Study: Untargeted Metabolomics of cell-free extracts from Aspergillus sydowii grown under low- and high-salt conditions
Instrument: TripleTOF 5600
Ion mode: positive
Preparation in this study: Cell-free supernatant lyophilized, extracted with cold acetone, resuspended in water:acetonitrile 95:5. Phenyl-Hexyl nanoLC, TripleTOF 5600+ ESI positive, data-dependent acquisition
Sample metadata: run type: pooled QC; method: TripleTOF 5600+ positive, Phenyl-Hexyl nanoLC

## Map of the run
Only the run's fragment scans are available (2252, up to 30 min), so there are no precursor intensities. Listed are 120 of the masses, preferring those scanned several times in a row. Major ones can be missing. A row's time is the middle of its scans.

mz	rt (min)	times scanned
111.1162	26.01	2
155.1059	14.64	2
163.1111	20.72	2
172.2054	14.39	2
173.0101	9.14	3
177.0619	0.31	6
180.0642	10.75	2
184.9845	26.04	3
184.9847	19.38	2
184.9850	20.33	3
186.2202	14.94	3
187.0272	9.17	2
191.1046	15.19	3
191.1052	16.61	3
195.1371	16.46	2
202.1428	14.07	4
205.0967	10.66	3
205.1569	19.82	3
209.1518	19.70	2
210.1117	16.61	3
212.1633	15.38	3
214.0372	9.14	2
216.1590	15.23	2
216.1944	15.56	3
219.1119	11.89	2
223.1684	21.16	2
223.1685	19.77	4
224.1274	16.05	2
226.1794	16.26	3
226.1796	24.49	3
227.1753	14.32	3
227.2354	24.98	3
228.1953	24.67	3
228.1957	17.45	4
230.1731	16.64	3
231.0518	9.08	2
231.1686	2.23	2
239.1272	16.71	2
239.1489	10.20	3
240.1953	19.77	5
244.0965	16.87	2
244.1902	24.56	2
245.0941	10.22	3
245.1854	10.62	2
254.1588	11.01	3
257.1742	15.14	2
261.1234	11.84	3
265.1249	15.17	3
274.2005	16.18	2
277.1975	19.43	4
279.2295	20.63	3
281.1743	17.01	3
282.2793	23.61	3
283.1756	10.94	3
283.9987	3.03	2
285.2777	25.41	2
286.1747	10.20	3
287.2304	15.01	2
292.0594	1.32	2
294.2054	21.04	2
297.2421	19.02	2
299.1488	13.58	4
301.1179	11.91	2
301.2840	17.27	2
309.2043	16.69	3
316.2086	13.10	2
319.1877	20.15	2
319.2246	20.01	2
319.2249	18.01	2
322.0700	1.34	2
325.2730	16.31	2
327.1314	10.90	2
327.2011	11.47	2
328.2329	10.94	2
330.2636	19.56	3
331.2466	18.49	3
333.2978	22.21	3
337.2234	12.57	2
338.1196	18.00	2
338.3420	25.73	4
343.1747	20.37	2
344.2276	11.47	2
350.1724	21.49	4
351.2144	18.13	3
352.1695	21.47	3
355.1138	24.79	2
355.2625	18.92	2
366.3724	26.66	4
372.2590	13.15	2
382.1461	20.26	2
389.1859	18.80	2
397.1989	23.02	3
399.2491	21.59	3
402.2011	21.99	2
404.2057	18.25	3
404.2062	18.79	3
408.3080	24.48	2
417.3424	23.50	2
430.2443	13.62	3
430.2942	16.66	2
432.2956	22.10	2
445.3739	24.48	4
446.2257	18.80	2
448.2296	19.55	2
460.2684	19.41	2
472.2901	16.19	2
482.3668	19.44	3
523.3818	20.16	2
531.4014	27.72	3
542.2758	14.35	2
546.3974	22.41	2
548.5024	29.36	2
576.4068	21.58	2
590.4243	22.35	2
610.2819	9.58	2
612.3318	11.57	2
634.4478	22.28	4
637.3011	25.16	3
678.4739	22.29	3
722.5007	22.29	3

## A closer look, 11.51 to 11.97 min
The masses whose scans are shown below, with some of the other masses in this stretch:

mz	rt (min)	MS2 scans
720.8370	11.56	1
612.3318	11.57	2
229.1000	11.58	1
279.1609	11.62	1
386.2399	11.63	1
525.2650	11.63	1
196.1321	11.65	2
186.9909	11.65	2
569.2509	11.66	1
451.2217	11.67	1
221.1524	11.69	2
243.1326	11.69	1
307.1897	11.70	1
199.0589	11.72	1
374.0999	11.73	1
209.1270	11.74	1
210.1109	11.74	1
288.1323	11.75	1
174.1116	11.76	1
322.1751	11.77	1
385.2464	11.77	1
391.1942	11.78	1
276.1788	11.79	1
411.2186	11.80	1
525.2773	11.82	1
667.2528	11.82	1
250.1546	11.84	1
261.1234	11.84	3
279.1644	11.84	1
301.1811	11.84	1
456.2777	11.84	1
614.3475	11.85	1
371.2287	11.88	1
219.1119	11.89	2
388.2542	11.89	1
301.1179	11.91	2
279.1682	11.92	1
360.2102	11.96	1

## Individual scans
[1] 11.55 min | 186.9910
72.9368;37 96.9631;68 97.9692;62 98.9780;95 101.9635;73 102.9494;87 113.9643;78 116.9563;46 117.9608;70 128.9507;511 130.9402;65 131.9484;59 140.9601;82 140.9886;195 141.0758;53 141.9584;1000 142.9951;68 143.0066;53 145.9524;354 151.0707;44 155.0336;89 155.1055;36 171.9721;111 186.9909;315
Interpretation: Likely inorganic or metal-containing ion.

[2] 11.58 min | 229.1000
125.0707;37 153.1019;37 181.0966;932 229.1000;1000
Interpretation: Ion C10H17N2O2S+, likely [M+H]+ of C10H16N2O2S; structure open. Class: Carboxylic acids and derivatives.
Chance of each structure for C10H16N2O2S [M+H]+:
  cyclo(methionylpropyl), CSCCC1NC(=O)C2CCCN2C1=O (0.47)
  something else (0.53)
Peak assignments:
  181.0966 C9H13N2O2+ loss of CH4S
  229.1000 C10H17N2O2S+ precursor

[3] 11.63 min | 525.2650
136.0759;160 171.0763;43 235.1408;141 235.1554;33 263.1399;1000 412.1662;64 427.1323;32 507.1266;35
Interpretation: The ion is C28H37N4O6+.
Peak assignments:
  136.0759 C8H10NO+
  171.0763 C7H11N2O3+
  235.1408 C8H19N4O4+
  263.1399 C14H19N2O3+
  412.1662 C25H22N3O3+

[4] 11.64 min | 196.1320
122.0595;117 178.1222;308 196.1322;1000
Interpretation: The ion is C11H18NO2+. This scan alone may not settle the call.
Peak assignments:
  122.0595 C7H8NO+ loss of C4H10O
  178.1222 C11H16NO+ loss of H2O
  196.1322 C11H18NO2+ precursor

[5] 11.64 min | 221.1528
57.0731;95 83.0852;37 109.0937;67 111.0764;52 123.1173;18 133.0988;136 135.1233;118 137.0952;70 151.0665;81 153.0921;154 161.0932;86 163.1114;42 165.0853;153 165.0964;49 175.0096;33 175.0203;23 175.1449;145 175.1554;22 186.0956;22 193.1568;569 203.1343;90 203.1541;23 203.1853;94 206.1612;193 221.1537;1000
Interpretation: Best ion formula, uncertain: C14H21O2+. This spectrum alone may not be enough to confirm it.

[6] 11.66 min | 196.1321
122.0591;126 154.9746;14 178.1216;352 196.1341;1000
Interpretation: The ion is C11H18NO2+.
Peak assignments:
  122.0591 C7H8NO+ loss of C4H10O
  178.1216 C11H16NO+ loss of H2O
  196.1341 C11H18NO2+ precursor

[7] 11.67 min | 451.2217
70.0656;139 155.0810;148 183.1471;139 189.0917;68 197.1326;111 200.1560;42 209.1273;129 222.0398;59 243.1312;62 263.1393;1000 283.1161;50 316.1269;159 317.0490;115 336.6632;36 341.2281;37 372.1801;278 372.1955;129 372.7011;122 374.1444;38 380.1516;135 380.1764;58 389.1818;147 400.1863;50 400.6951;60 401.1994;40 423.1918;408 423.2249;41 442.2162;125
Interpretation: Mass differences fit C2H4 to 423.1918. By mass alone: 70.0656 C4H8N+.

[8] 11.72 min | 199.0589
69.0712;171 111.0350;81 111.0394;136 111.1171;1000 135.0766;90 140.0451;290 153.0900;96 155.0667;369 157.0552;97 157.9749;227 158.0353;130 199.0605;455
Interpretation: By mass alone: 69.0712 C5H9+.

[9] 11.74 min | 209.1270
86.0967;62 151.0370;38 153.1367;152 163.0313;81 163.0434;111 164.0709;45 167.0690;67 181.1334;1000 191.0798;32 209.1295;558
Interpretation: Best ion formula, uncertain: C11H17N2O2+.
Peak assignments:
  86.0967 C5H12N+
  164.0709 C9H10NO2+ loss of C2H7N
  181.1334 C10H17N2O+ loss of CO
  209.1295 C11H17N2O2+ precursor

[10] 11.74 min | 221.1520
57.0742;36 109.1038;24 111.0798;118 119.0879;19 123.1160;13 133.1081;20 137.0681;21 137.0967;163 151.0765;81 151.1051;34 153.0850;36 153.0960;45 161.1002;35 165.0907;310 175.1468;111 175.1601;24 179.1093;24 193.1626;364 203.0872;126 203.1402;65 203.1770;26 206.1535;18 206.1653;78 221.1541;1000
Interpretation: Mass differences fit CH2O2 to 175.1468, C4H8 to 165.0907.

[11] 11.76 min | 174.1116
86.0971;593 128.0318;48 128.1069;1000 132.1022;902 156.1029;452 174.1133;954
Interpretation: The ion is C8H16NO3+. Class: Carboxylic acids and derivatives.
Peak assignments:
  86.0971 C5H12N+ loss of C3H4O3
  128.1069 C7H14NO+ loss of CH2O2
  132.1022 C6H14NO2+ loss of C2H2O
  156.1029 C8H14NO2+ loss of H2O
  174.1133 C8H16NO3+ precursor

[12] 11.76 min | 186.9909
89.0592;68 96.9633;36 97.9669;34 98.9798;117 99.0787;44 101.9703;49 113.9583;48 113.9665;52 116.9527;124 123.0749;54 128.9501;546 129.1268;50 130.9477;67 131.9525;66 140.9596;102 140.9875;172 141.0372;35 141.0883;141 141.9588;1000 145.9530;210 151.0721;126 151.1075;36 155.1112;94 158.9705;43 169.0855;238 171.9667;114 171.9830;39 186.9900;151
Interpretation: Likely inorganic or metal-containing ion.

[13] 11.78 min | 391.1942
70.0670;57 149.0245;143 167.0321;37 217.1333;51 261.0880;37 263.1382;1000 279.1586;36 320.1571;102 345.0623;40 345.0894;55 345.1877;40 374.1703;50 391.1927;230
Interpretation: Best ion formula, uncertain: C19H27N4O5+.
Chance of each structure for C19H26N4O5 [M+H]+:
  Gln-Pro-Phe, NC(=O)CCC(N)C(=O)N1CCCC1C(=O)NC(Cc1ccccc1)C(=O)O (0.11)
  something else (0.89)
Peak assignments:
  149.0245 C8H5O3+
  217.1333 C13H17N2O+
  263.1382 C14H19N2O3+
  374.1703 C19H24N3O5+ loss of NH3

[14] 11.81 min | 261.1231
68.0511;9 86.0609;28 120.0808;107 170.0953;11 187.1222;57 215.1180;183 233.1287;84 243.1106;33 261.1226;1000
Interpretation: The ion is C14H17N2O3+. Class: Carboxylic acids and derivatives.
Peak assignments:
  86.0609 C4H8NO+
  120.0808 C8H10N+
  170.0953 C12H12N+ loss of C2H5NO3
  187.1222 C12H15N2+ loss of C2H2O3
  215.1180 C13H15N2O+ loss of CH2O2
  233.1287 C13H17N2O2+ loss of CO
  261.1226 C14H17N2O3+ precursor

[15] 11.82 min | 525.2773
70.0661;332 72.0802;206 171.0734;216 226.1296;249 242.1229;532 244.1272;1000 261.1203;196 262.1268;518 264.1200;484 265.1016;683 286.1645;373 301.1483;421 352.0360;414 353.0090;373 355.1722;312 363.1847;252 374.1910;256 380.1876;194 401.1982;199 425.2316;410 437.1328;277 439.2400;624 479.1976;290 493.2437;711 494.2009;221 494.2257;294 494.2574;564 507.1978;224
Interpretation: By mass alone: 72.0802 C4H10N+, 70.0661 C4H8N+. Possible markers: 70.0661 (proline immonium).

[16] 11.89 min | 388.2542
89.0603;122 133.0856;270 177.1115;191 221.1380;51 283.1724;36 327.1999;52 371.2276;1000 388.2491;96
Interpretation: C16H34O9, seen as [M+NH4]+; assigned to Octaethylene glycol, OCCOCCOCCOCCOCCOCCOCCOCCO. Class: Organooxygen compounds.
Chance of each structure for C16H34O9 [M+NH4]+:
  Octaethylene glycol, OCCOCCOCCOCCOCCOCCOCCOCCO (0.91)
  something else (0.09)
Peak assignments:
  89.0603 C4H9O2+ from *CCOCCO
  133.0856 C6H13O3+ from *CCOCCOCCO
  177.1115 C8H17O4+ from *CCOCCOCCOCCO
  327.1999 C14H31O8+ from *OCCOCCOCCOCCOCCOCCOCCO
  371.2276 C16H35O9+ loss of NH3

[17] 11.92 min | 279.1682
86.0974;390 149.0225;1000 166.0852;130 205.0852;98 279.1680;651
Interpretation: Ion C15H23N2O3+, likely [M+H]+ of C15H22N2O3; structure open. Class: Carboxylic acids and derivatives.
Chance of each structure for C15H22N2O3 [M+H]+:
  H-Leu-Phe-OH, CC(C)CC(N)C(=O)NC(Cc1ccccc1)C(=O)O (0.05)
  H-Phe-Leu-OH, CC(C)CC(NC(=O)C(N)Cc1ccccc1)C(=O)O (0.05)
  something else (0.90)
Peak assignments:
  86.0974 C5H12N+
  149.0225 C8H5O3+
  166.0852 C9H12NO2+
  205.0852 C12H13O3+ loss of C3H10N2
  279.1680 C15H23N2O3+ precursor

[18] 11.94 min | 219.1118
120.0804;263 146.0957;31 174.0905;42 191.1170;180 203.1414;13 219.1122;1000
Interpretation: Ion C12H15N2O2+, likely [M+H]+ of C12H14N2O2; structure open.
Chance of each structure for C12H14N2O2 [M+H]+:
  Cyclo(L-Phe-Ala), CC1NC(=O)C(Cc2ccccc2)NC1=O (0.48)
  something else (0.52)
Peak assignments:
  120.0804 C8H10N+ loss of C4H5NO2
  146.0957 C10H12N+ loss of C2H3NO2
  174.0905 C11H12NO+ loss of CH3NO
  191.1170 C11H15N2O+ loss of CO
  219.1122 C12H15N2O2+ precursor

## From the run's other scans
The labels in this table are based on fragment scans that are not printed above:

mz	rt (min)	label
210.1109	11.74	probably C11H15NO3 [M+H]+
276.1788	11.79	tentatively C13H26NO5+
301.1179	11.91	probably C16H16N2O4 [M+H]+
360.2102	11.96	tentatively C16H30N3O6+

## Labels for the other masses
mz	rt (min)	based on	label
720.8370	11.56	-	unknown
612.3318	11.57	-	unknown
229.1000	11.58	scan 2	probably C10H16N2O2S [M+H]+
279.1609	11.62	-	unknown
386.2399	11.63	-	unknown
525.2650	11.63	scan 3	C28H37N4O6+
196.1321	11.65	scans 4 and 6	probably C11H18NO2+
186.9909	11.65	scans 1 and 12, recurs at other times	probably an inorganic or metal-containing ion (perhaps background, or a peak's tail)
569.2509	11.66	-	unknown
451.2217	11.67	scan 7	unknown
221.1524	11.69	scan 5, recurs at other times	tentatively C14H21O2+ (perhaps background, or a peak's tail)
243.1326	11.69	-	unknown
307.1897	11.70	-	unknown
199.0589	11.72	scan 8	unknown
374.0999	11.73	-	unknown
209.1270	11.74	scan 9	tentatively C11H17N2O2+
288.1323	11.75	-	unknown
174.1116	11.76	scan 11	C8H16NO3+
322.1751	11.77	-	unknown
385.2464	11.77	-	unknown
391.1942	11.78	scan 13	tentatively C19H27N4O5+
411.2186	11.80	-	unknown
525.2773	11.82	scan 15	unknown
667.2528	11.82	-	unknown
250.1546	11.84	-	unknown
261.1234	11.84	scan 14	C14H17N2O3+
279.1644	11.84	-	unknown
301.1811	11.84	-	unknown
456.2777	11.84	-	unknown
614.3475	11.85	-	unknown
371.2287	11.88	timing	probably [M+H]+ of the molecule that gives 388.2542 (Octaethylene glycol), usually a lab contaminant
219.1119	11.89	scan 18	probably C12H14N2O2 [M+H]+
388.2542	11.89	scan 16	Octaethylene glycol, C16H34O9 [M+NH4]+, usually a lab contaminant
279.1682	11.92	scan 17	probably C15H22N2O3 [M+H]+

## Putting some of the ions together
- At 11.89 min, 2 masses probably come from one molecule, Octaethylene glycol (C16H34O9), usually a lab contaminant: 388.2542 [M+NH4]+ and 371.2287 [M+H]+.